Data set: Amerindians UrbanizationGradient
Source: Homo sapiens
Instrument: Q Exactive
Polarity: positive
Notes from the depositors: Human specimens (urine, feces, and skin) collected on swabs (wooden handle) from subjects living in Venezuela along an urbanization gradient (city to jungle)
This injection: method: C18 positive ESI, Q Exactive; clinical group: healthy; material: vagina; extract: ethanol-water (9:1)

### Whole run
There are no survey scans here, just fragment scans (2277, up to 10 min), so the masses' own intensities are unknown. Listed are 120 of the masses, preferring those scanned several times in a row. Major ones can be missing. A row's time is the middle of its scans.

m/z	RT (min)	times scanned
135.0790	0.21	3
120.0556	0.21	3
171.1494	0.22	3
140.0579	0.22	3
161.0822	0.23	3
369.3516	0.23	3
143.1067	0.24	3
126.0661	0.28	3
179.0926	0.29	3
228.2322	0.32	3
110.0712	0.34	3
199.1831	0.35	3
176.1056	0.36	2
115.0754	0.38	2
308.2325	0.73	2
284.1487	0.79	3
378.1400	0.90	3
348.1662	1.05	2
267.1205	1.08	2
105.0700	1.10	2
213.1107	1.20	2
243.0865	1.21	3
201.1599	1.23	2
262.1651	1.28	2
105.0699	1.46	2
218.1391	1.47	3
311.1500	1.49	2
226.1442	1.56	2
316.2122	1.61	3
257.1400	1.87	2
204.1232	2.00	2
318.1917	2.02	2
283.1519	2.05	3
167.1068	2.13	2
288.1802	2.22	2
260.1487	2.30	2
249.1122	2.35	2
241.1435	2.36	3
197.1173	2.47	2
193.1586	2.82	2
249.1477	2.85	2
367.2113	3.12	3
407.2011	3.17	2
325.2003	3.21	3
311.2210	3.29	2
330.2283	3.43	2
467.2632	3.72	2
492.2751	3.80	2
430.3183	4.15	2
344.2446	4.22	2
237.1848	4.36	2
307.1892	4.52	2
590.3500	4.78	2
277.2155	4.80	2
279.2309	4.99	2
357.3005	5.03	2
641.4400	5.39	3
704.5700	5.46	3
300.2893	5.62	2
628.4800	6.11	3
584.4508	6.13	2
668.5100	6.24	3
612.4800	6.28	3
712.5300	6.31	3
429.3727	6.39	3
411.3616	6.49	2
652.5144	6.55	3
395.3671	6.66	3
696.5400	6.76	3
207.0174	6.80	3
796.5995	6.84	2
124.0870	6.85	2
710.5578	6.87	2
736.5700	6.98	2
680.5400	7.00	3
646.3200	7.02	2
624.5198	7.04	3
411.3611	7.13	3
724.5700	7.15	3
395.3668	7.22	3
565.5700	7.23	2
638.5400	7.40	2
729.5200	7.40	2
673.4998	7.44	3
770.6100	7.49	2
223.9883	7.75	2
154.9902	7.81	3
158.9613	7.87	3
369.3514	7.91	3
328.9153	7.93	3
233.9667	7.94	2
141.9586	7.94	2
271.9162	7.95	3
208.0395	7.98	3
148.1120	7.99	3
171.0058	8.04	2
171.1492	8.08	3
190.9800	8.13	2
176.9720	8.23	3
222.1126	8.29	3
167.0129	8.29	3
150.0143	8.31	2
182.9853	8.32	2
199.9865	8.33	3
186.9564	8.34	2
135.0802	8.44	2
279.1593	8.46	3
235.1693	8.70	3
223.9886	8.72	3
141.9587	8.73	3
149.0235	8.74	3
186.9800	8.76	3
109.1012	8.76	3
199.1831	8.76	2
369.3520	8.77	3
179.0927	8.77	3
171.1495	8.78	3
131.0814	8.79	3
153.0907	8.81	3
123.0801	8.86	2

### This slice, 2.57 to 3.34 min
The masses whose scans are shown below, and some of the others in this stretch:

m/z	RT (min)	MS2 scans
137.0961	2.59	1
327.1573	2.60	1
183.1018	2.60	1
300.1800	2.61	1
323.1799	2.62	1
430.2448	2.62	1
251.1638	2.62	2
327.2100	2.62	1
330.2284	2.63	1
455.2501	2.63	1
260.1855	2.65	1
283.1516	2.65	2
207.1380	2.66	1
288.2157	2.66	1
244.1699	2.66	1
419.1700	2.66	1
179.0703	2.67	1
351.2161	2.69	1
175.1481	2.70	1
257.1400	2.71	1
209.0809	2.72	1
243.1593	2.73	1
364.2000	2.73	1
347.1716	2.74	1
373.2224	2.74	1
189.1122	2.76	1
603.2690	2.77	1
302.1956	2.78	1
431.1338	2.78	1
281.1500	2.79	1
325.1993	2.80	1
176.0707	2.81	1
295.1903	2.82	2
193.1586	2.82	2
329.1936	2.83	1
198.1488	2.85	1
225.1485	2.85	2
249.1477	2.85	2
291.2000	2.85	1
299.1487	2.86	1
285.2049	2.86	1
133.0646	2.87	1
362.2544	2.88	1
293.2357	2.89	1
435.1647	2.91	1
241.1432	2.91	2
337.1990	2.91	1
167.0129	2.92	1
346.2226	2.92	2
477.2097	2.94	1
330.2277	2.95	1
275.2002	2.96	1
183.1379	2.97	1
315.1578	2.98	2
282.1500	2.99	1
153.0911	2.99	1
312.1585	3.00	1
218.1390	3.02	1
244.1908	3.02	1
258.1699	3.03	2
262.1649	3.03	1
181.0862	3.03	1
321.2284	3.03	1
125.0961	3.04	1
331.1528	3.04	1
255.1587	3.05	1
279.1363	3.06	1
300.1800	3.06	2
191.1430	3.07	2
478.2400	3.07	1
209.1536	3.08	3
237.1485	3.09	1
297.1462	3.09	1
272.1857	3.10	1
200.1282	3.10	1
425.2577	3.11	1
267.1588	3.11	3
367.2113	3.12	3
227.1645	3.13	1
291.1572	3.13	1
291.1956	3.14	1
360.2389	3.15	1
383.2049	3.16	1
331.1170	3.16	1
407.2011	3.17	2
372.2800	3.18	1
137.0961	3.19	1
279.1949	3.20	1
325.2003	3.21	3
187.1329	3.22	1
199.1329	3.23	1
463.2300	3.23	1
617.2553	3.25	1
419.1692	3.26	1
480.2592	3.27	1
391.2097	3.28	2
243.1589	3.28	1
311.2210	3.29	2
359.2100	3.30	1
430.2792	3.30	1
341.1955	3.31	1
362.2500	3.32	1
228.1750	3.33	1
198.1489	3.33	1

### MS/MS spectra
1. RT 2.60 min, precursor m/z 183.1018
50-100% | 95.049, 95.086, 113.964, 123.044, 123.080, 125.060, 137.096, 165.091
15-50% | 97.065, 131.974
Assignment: Ion C10H15O3+, likely [M+H]+ of C10H14O3; structure open.
Annotated peaks:
- 95.049 C6H7O+ loss of C4H8O2
- 95.086 C7H11+ loss of C3H4O3
- 97.065 C6H9O+ loss of C4H6O2
- 123.044 C7H7O2+ loss of C3H8O
- 125.060 C7H9O2+ loss of C3H6O
- 137.096 C9H13O+ loss of CH2O2
- 165.091 C10H13O2+ loss of H2O

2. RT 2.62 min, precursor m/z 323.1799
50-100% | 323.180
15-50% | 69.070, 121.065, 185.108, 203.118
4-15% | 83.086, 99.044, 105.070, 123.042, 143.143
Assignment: Fragments with one fitting formula: 105.070 C8H9+, 83.086 C6H11+, 69.070 C5H9+. Formula candidates: C17H27N2O2S+, score 0.09.

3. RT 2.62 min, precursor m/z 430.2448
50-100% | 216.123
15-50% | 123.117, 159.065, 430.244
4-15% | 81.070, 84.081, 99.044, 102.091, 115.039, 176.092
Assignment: [M+H]+ of C21H35NO8, probably COC(=O)CCC(=O)OCCN1C(C)(C)CC(OC(=O)CCC(=O)OC)CC1(C)C. Class: Carboxylic acids and derivatives.
Annotated peaks:
- 81.070 C6H9+
- 84.081 C5H10N+ tetrahydropyridinium (piperidine type)
- 99.044 C5H7O2+
- 102.091 C5H12NO+
- 115.039 C5H7O3+ from *C(=O)CCC(=O)OC
- 123.117 C9H15+
- 159.065 C7H11O4+ from *CCOC(=O)CCC(=O)OC
- 176.092 C7H14NO4+
- 216.123 C10H18NO4+
- 430.244 precursor
Candidates for C21H35NO8 [M+H]+, with the chance of each:
- COC(=O)CCC(=O)OCCN1C(C)(C)CC(OC(=O)CCC(=O)OC)CC1(C)C: 0.77
- not listed: 0.23

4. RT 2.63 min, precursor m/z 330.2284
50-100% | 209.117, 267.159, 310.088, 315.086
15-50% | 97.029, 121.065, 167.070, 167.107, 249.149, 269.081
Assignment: Ion C17H32NO5+, likely [M+NH4]+ of C17H28O5; structure open.
Annotated peaks:
- 97.029 C5H5O2+
- 121.065 C8H9O+
- 167.070 C9H11O3+
- 167.107 C10H15O2+
- 249.149 C15H21O3+
- 267.159 C15H23O4+

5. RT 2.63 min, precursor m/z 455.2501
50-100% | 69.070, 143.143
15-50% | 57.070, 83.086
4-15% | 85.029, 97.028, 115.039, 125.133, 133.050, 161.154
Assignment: Ion C20H39O11+, likely [M+H]+ of C20H38O11; structure open. Class: Fatty Acyls.
Annotated peaks:
- 57.070 C4H9+
- 69.070 C5H9+
- 83.086 C6H11+
- 85.029 C4H5O2+
- 97.028 C5H5O2+
- 115.039 C5H7O3+
- 125.133 C9H17+
- 133.050 C5H9O4+
- 143.143 C9H19O+
- 161.154 C9H21O2+

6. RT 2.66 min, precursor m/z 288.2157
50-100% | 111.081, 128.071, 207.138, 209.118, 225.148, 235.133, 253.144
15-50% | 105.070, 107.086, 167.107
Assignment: Best ion formula, uncertain: C15H30NO4+. This scan alone may not settle the call.
Annotated peaks:
- 105.070 C8H9+
- 107.086 C8H11+
- 111.081 C7H11O+
- 207.138 C13H19O2+
- 225.148 C13H21O3+

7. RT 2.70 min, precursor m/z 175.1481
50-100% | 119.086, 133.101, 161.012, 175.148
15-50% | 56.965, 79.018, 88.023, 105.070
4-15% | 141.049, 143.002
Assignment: Composition C13H19+; not identified further.

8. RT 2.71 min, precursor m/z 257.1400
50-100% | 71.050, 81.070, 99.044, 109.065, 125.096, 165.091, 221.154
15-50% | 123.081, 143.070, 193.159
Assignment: Ion C13H21O5+, likely [M+H]+ of C13H20O5; structure open. This scan alone may not settle the call.
Annotated peaks:
- 71.050 C4H7O+
- 81.070 C6H9+
- 99.044 C5H7O2+
- 109.065 C7H9O+
- 143.070 C7H11O3+
- 165.091 C10H13O2+ loss of C3H8O3

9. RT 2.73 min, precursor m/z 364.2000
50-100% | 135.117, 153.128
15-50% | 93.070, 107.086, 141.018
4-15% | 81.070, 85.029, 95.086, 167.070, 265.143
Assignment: Fragments with one fitting formula: 135.117 C10H15+, 107.086 C8H11+, 95.086 C7H11+, 93.070 C7H9+, 85.029 C4H5O2+, 81.070 C6H9+.

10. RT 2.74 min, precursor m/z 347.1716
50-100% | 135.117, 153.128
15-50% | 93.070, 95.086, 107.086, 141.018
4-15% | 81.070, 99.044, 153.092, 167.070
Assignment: Ion C16H27O8+, likely [M+H]+ of C16H26O8; structure open.
Annotated peaks:
- 81.070 C6H9+
- 93.070 C7H9+
- 95.086 C7H11+
- 99.044 C5H7O2+
- 107.086 C8H11+
- 135.117 C10H15+
- 141.018 C6H5O4+
- 153.092 C9H13O2+
- 153.128 C10H17O+
- 167.070 C9H11O3+

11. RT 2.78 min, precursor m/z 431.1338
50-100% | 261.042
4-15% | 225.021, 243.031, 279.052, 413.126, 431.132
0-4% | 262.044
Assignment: Unknown.

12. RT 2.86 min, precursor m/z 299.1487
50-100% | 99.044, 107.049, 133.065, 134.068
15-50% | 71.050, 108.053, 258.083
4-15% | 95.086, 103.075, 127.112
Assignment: Best ion formula, uncertain: C15H23O6+. This scan alone may not settle the call.
Annotated peaks:
- 71.050 C4H7O+
- 95.086 C7H11+
- 99.044 C5H7O2+
- 103.075 C5H11O2+
- 107.049 C7H7O+
- 127.112 C8H15O+
- 133.065 C9H9O+

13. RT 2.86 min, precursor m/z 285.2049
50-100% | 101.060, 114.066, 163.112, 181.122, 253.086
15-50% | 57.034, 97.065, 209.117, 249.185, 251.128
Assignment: Composition C16H29O4+; not identified further.
Annotated peaks:
- 57.034 C3H5O+
- 97.065 C6H9O+
- 101.060 C5H9O2+
- 181.122 C11H17O2+
- 249.185 C16H25O2+ loss of 2 H2O

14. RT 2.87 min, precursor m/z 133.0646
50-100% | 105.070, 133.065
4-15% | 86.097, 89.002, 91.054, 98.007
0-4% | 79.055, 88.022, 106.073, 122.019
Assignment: Losses from the precursor: CO to 105.070, C2H2O to 91.054. Fragments with one fitting formula: 105.070 C8H9+, 91.054 C7H7+, 86.097 C5H12N+, 79.055 C6H7+. Possible markers: 86.097 (leucine or isoleucine immonium).

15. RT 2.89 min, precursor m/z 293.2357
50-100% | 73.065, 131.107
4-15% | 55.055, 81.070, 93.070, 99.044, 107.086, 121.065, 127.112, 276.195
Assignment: Fragments with one fitting formula: 93.070 C7H9+, 81.070 C6H9+, 73.065 C4H9O+, 55.055 C4H7+.

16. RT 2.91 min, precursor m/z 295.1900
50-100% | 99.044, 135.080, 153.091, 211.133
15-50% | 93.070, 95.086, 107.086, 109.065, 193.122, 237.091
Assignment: Ion C17H27O4+, likely [M+H]+ of C17H26O4; structure open.
Annotated peaks:
- 93.070 C7H9+
- 95.086 C7H11+
- 99.044 C5H7O2+
- 107.086 C8H11+
- 109.065 C7H9O+
- 135.080 C9H11O+
- 153.091 C9H13O2+
- 193.122 C12H17O2+
- 211.133 C12H19O3+ loss of C5H8O

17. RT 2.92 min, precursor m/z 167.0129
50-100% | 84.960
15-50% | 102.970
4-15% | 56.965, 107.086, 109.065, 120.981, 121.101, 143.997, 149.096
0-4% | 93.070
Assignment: Reads as inorganic or metal-containing ion.

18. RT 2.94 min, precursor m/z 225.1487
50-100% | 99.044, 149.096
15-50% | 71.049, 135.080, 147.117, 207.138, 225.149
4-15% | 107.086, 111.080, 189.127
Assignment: Ion C13H21O3+, likely [M+H]+ of C13H20O3; structure open.
Annotated peaks:
- 71.049 C4H7O+
- 99.044 C5H7O2+
- 107.086 C8H11+
- 111.080 C7H11O+
- 135.080 C9H11O+ loss of C4H10O2
- 147.117 C11H15+ loss of C2H6O3
- 149.096 C10H13O+ loss of C3H8O2
- 189.127 C13H17O+ loss of 2 H2O
- 207.138 C13H19O2+ loss of H2O
- 225.149 precursor

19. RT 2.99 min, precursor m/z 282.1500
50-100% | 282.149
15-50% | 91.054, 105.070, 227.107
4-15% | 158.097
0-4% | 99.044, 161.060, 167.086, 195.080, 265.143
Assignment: Best ion formula, uncertain: C18H20NO2+.
Annotated peaks:
- 91.054 C7H7+
- 99.044 C5H7O2+
- 105.070 C8H9+
- 158.097 C11H12N+
- 161.060 C10H9O2+
- 167.086 C13H11+
- 195.080 C14H11O+ loss of C4H9NO
- 227.107 C15H15O2+ loss of C3H5N
- 282.149 precursor

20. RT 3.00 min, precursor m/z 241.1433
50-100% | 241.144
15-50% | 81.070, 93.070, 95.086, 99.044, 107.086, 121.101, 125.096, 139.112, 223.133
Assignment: Composition C13H21O4+; not identified further.
Annotated peaks:
- 81.070 C6H9+
- 93.070 C7H9+
- 95.086 C7H11+
- 99.044 C5H7O2+
- 107.086 C8H11+
- 139.112 C9H15O+
- 223.133 C13H19O3+ loss of H2O
- 241.144 precursor

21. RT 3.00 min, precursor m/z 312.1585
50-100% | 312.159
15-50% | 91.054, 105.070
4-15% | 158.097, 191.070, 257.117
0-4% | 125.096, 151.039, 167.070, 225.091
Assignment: Formula candidates: C19H22NO3+, score 0.85; C11H26N3O5S+, score 0.10. The first would be C19H21NO3 as [M+H]+. Assuming C19H22NO3+: assigned product ions: 257.117 C16H17O3+, 225.091 C15H13O2+, 191.070 C11H11O3+, 167.070 C9H11O3+, 158.097 C11H12N+, 151.039 C8H7O3+, 105.070 C8H9+, 91.054 C7H7+.

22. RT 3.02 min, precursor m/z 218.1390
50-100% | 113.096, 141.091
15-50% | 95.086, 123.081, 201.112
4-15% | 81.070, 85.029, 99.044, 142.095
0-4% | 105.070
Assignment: Composition C10H20NO4+; not identified further.
Annotated peaks:
- 81.070 C6H9+
- 85.029 C4H5O2+
- 95.086 C7H11+
- 99.044 C5H7O2+
- 113.096 C7H13O+
- 141.091 C8H13O2+ loss of C2H7NO2
- 201.112 C10H17O4+ loss of NH3

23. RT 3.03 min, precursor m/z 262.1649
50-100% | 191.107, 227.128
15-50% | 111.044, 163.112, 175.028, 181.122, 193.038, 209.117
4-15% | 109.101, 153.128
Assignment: Ion C12H24NO5+, likely [M+NH4]+ of C12H20O5; structure open.
Annotated peaks:
- 109.101 C8H13+
- 111.044 C6H7O2+
- 153.128 C10H17O+
- 163.112 C11H15O+
- 181.122 C11H17O2+
- 191.107 C12H15O2+
- 209.117 C12H17O3+ loss of 2 H2O + NH3
- 227.128 C12H19O4+ loss of H2O + NH3

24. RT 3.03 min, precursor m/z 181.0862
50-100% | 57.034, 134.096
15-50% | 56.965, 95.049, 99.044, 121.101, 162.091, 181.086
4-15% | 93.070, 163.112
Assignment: Composition C10H13O3+; not identified further.
Annotated peaks:
- 57.034 C3H5O+
- 93.070 C7H9+ loss of C3H4O3
- 95.049 C6H7O+ loss of C4H6O2
- 99.044 C5H7O2+ loss of C5H6O
- 181.086 precursor

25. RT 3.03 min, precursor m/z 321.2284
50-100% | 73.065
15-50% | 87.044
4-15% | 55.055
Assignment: Ion C16H33O6+, likely [M+H]+ of C16H32O6; structure open.
Annotated peaks:
- 55.055 C4H7+
- 73.065 C4H9O+
- 87.044 C4H7O2+

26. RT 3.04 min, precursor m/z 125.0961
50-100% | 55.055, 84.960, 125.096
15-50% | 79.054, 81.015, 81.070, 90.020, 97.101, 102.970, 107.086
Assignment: Composition C8H13O+; not identified further.
Annotated peaks:
- 55.055 C4H7+ loss of C4H6O
- 79.054 C6H7+ loss of C2H6O
- 81.070 C6H9+ loss of C2H4O
- 97.101 C7H13+ loss of CO
- 107.086 C8H11+ loss of H2O

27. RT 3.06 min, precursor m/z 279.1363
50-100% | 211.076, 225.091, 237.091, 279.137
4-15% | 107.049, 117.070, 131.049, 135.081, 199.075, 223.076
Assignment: Composition C19H19O2+; not identified further. Possibly formed in the source.
Annotated peaks:
- 107.049 C7H7O+
- 117.070 C9H9+
- 131.049 C9H7O+
- 135.081 C9H11O+
- 199.075 C13H11O2+ loss of C6H8
- 211.076 C14H11O2+ loss of C5H8
- 223.076 C15H11O2+ loss of C4H8
- 225.091 C15H13O2+ loss of C4H6
- 237.091 C16H13O2+ loss of C3H6
- 279.137 precursor

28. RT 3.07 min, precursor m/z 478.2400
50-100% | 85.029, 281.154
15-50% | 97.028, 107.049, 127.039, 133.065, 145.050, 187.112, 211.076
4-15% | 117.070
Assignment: Tentatively Aceroside I, OCC1OC(Oc2ccc3cc2Oc2ccc(cc2)CCC(O)CCCC3)C(O)C(O)C1O or a related isomer (C25H32O8, [M+NH4]+).
Annotated peaks:
- 85.029 C4H5O2+
- 97.028 C5H5O2+
- 107.049 C7H7O+
- 117.070 C9H9+
- 127.039 C6H7O3+
- 133.065 C9H9O+
- 145.050 C6H9O4+
- 187.112 C13H15O+
- 211.076 C14H11O2+
- 281.154 C19H21O2+
Candidates for C25H32O8 [M+NH4]+, with the chance of each:
- Aceroside I, OCC1OC(Oc2ccc3cc2Oc2ccc(cc2)CCC(O)CCCC3)C(O)C(O)C1O: 0.20
- Aceroside B1, OCC1OC(Oc2ccc3cc2Oc2ccc(cc2)CCCCC(O)CC3)C(O)C(O)C1O: 0.10
- OCC1OC(Oc2cc3ccc2Oc2ccc(cc2)CCC(O)CCCC3)C(O)C(O)C1O: 0.03
- not listed: 0.67

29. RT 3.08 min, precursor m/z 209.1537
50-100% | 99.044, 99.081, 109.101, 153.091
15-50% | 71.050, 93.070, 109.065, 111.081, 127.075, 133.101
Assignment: Composition C13H21O2+; not identified further.
Annotated peaks:
- 71.050 C4H7O+
- 93.070 C7H9+
- 99.044 C5H7O2+
- 99.081 C6H11O+
- 109.065 C7H9O+
- 109.101 C8H13+
- 111.081 C7H11O+ loss of C6H10O
- 127.075 C7H11O2+ loss of C6H10
- 153.091 C9H13O2+ loss of C4H8

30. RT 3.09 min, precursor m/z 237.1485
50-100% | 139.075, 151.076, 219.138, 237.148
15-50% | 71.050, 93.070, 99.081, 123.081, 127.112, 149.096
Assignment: Level 4: C14H21O3+.
Annotated peaks:
- 71.050 C4H7O+
- 93.070 C7H9+
- 99.081 C6H11O+
- 127.112 C8H15O+
- 139.075 C8H11O2+ loss of C6H10O
- 149.096 C10H13O+ loss of C4H8O2
- 151.076 C9H11O2+ loss of C5H10O
- 219.138 C14H19O2+ loss of H2O
- 237.148 precursor

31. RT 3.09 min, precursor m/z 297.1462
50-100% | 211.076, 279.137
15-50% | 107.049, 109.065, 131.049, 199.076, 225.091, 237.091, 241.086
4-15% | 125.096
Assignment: Ion C19H21O3+, likely [M+H]+ of C19H20O3; structure open.
Annotated peaks:
- 107.049 C7H7O+
- 109.065 C7H9O+
- 131.049 C9H7O+
- 199.076 C13H11O2+ loss of C6H10O
- 211.076 C14H11O2+ loss of C5H10O
- 225.091 C15H13O2+ loss of C4H8O
- 237.091 C16H13O2+ loss of C3H8O
- 241.086 C15H13O3+ loss of C4H8
- 279.137 C19H19O2+ loss of H2O
Candidates for C19H20O3 [M+H]+, with the chance of each:
- Acerogenin L, O=C1CCCCc2ccc(cc2)Oc2cc(ccc2O)CC1: 0.06
- Oc1ccc2cc1Oc1ccc(cc1)CCC(O)CCC=C2 (in silico): 0.04
- not listed: 0.90

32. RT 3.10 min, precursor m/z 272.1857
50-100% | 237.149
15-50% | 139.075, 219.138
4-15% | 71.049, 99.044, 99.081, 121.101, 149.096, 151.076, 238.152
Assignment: Ion C14H26NO4+, likely [M+NH4]+ of C14H22O4; structure open.
Annotated peaks:
- 71.049 C4H7O+
- 99.044 C5H7O2+
- 99.081 C6H11O+
- 139.075 C8H11O2+
- 149.096 C10H13O+
- 219.138 C14H19O2+ loss of 2 H2O + NH3
- 237.149 C14H21O3+ loss of H2O + NH3
Candidates for C14H22O4 [M+NH4]+, with the chance of each:
- tetradecane-2,5,8,11-tetrone, CCCC(=O)CCC(=O)CCC(=O)CCC(C)=O: 0.15
- not listed: 0.85

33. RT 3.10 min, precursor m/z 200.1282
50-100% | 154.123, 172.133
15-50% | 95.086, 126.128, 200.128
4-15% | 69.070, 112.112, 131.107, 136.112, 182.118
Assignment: Composition C10H18NO3+; not identified further. Class: Carboxylic acids and derivatives.
Annotated peaks:
- 69.070 C5H9+
- 95.086 C7H11+
- 112.112 C7H14N+ loss of C3H4O3
- 126.128 C8H16N+ loss of C2H2O3
- 131.107 C7H15O2+ loss of C3H3NO
- 136.112 C9H14N+ loss of CH2O2 + H2O
- 154.123 C9H16NO+ loss of CH2O2
- 172.133 C9H18NO2+ loss of CO
- 182.118 C10H16NO2+ loss of H2O
- 200.128 precursor

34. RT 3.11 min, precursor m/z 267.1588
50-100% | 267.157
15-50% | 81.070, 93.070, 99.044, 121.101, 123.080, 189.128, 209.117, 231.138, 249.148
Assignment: Losses from the precursor: H2O to 249.148, 2 H2O to 231.138. Fragments with one fitting formula: 93.070 C7H9+, 81.070 C6H9+.

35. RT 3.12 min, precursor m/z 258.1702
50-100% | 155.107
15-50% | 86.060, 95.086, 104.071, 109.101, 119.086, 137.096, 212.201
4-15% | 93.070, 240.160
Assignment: Ion C13H24NO4+, likely [M+H]+ of C13H23NO4; structure open.
Annotated peaks:
- 86.060 C4H8NO+
- 93.070 C7H9+
- 95.086 C7H11+
- 104.071 C4H10NO2+
- 109.101 C8H13+
- 119.086 C9H11+
- 137.096 C9H13O+
- 155.107 C9H15O2+
- 240.160 C13H22NO3+ loss of H2O

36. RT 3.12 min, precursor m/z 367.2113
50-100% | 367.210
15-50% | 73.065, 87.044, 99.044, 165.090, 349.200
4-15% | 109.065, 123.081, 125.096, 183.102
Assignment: The ion is best explained as C20H31O6+.
Annotated peaks:
- 73.065 C4H9O+
- 87.044 C4H7O2+
- 99.044 C5H7O2+
- 109.065 C7H9O+
- 165.090 C10H13O2+
- 183.102 C10H15O3+
- 349.200 C20H29O5+ loss of H2O
- 367.210 precursor

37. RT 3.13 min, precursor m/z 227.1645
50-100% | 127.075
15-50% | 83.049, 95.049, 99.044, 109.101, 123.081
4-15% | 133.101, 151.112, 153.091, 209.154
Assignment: Ion C13H23O3+, likely [M+H]+ of C13H22O3; structure open.
Annotated peaks:
- 83.049 C5H7O+
- 95.049 C6H7O+
- 99.044 C5H7O2+
- 109.101 C8H13+
- 127.075 C7H11O2+
- 151.112 C10H15O+ loss of C3H8O2
- 153.091 C9H13O2+ loss of C4H10O
- 209.154 C13H21O2+ loss of H2O

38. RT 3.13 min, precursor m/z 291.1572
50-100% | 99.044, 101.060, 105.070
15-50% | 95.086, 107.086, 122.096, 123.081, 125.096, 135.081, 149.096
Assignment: Composition C15H24NaO4+; not identified further. Another ion of the same compound would help confirm this.
Annotated peaks:
- 95.086 C7H11+
- 99.044 C5H7O2+
- 101.060 C5H9O2+
- 105.070 C8H9+
- 107.086 C8H11+
- 135.081 C9H11O+
- 149.096 C10H13O+

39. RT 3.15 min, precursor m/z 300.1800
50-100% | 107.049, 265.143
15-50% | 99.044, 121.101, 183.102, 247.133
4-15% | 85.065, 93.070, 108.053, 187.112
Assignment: Composition C15H26NO5+; not identified further.
Annotated peaks:
- 85.065 C5H9O+
- 93.070 C7H9+
- 99.044 C5H7O2+
- 107.049 C7H7O+
- 183.102 C10H15O3+
- 187.112 C13H15O+
- 247.133 C15H19O3+ loss of 2 H2O + NH3
- 265.143 C15H21O4+ loss of H2O + NH3

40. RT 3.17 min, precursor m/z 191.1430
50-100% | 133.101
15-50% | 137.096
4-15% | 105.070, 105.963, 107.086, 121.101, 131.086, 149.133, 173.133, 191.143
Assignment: Composition C13H19O+; not identified further.
Annotated peaks:
- 105.070 C8H9+ loss of C5H10O
- 107.086 C8H11+ loss of C5H8O
- 131.086 C10H11+ loss of C3H8O
- 137.096 C9H13O+ loss of C4H6
- 149.133 C11H17+ loss of C2H2O
- 173.133 C13H17+ loss of H2O
- 191.143 precursor
Candidates, with the chance of each:
- CC1=CC(=O)CC(C)(C)C1C=CC(C)O as [M+H-H2O]+: 0.05
- 4-(2,6,6-Trimethylcyclohexa-1,3-dienyl)but-3-en-2-one, CC(=O)C=CC1=C(C)C=CCC1(C)C as [M+H]+: 0.05
- CC(=O)C=CC1C(C)=CCC(O)C1(C)C as [M+H-H2O]+: 0.04
- Megastigmatrienone, C=CC=CC1C(C)=CC(=O)CC1(C)C as [M+H]+: 0.03
- not listed: 0.83

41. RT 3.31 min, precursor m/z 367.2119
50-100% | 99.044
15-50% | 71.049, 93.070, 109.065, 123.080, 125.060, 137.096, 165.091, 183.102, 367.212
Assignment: Composition C20H31O6+; not identified further. This scan alone may not settle the call.
Annotated peaks:
- 71.049 C4H7O+
- 93.070 C7H9+
- 99.044 C5H7O2+
- 109.065 C7H9O+
- 125.060 C7H9O2+
- 137.096 C9H13O+
- 165.091 C10H13O2+
- 183.102 C10H15O3+
- 367.212 precursor

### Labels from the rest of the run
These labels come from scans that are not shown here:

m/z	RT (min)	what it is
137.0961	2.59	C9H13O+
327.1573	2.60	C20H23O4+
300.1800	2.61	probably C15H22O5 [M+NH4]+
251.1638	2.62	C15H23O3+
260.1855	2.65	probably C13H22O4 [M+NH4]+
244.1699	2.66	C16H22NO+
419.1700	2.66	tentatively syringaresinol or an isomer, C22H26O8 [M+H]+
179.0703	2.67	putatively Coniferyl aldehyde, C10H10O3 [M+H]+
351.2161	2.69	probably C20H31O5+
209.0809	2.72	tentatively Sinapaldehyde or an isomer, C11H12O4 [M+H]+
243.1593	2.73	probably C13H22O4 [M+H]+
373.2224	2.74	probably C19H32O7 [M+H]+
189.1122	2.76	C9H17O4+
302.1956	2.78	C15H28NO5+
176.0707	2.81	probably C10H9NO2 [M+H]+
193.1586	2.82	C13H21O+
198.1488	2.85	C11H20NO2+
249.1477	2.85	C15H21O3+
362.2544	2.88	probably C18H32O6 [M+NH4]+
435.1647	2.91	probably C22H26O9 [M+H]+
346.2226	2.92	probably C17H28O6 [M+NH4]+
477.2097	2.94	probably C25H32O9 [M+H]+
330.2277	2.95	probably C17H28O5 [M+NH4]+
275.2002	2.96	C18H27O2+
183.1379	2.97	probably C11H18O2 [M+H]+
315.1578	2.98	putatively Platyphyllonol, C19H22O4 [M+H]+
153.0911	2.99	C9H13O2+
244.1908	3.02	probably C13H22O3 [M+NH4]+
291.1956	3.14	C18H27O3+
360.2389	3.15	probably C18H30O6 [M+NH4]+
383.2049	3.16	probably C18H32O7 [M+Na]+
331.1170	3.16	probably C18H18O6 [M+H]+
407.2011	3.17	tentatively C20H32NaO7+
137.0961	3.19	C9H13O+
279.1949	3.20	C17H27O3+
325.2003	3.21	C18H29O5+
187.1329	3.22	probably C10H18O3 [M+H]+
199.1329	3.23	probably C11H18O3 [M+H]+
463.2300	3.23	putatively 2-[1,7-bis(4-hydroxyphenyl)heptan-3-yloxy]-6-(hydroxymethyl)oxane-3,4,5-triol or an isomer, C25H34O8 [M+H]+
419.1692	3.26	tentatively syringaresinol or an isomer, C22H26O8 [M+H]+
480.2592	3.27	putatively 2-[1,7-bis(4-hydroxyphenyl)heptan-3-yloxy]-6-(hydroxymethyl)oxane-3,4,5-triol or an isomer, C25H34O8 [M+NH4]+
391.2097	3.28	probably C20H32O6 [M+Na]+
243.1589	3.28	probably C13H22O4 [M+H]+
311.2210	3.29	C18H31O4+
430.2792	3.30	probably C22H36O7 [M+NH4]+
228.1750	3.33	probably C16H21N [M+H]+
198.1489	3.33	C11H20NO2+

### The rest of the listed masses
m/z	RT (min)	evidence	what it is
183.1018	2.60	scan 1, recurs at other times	probably C10H14O3 [M+H]+ (perhaps background, or a peak's tail)
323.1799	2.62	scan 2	unknown
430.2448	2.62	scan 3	likely COC(=O)CCC(=O)OCCN1C(C)(C)CC(OC(=O)CCC(=O)OC)CC1(C)C, C21H35NO8 [M+H]+, usually a lab contaminant
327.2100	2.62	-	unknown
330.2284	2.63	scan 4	probably C17H28O5 [M+NH4]+
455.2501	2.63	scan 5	probably C20H38O11 [M+H]+
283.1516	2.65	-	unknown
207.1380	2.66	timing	probably [M+H-2H2O]+ of the molecule that gives 243.1593 (C13H22O4)
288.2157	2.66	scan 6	tentatively C15H30NO4+
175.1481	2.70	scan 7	probably C13H19+
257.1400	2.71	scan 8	probably C13H20O5 [M+H]+
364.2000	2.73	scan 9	unknown
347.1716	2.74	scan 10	probably C16H26O8 [M+H]+
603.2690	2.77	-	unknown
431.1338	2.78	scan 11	unknown
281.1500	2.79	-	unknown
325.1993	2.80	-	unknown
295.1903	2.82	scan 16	probably C17H26O4 [M+H]+
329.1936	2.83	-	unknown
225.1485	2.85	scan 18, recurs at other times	probably C13H20O3 [M+H]+ (perhaps background, or a peak's tail)
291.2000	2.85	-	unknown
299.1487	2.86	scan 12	tentatively C15H23O6+
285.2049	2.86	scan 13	C16H29O4+
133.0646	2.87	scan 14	unknown
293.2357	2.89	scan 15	unknown
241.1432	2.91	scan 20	C13H21O4+
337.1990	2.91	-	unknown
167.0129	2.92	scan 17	probably an inorganic or metal-containing ion
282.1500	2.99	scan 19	tentatively C18H20NO2+
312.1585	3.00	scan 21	unknown
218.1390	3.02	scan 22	C10H20NO4+
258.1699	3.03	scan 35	probably C13H23NO4 [M+H]+
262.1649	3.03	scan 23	probably C12H20O5 [M+NH4]+
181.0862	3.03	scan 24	C10H13O3+
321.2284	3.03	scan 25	probably C16H32O6 [M+H]+
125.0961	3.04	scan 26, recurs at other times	C8H13O+ (perhaps background, or a peak's tail)
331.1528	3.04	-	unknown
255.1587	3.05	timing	probably [M+H]+ of the molecule that gives 272.1857 (C14H22O4)
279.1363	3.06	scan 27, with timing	probably [M+H-H2O]+ of the molecule that gives 297.1462 (C19H20O3)
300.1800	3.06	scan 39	C15H26NO5+
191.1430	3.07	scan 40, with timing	probably [M+H-2H2O]+ of the molecule that gives 244.1908 (C13H22O3)
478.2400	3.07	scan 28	tentatively Aceroside I or an isomer, C25H32O8 [M+NH4]+
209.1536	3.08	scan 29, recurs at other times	C13H21O2+ (perhaps background, or a peak's tail)
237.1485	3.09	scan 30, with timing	probably [M+H-H2O]+ of the molecule that gives 272.1857 (C14H22O4)
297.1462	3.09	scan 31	probably C19H20O3 [M+H]+
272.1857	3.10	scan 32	probably C14H22O4 [M+NH4]+
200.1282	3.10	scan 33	C10H18NO3+
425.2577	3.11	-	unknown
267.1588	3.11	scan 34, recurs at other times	unknown (perhaps background, or a peak's tail)
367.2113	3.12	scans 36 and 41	C20H31O6+
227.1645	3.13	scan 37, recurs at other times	probably C13H22O3 [M+H]+ (perhaps background, or a peak's tail)
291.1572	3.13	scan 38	probably C15H24NaO4+
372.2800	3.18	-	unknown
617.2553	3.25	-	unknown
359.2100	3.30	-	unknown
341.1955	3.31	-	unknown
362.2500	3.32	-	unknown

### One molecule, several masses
- At 2.73 min, 2 masses probably come from one molecule, C13H22O4: 243.1593 [M+H]+ and 207.1380 [M+H-2H2O]+.
- At 3.02 min, 2 masses probably come from one molecule, C13H22O3: 244.1908 [M+NH4]+ and 191.1430 [M+H-2H2O]+.
- At 3.09 min, 2 masses probably come from one molecule, C19H20O3: 297.1462 [M+H]+ and 279.1363 [M+H-H2O]+.
- At 3.10 min, 3 masses probably come from one molecule, C14H22O4: 272.1857 [M+NH4]+, 255.1587 [M+H]+ and 237.1485 [M+H-H2O]+.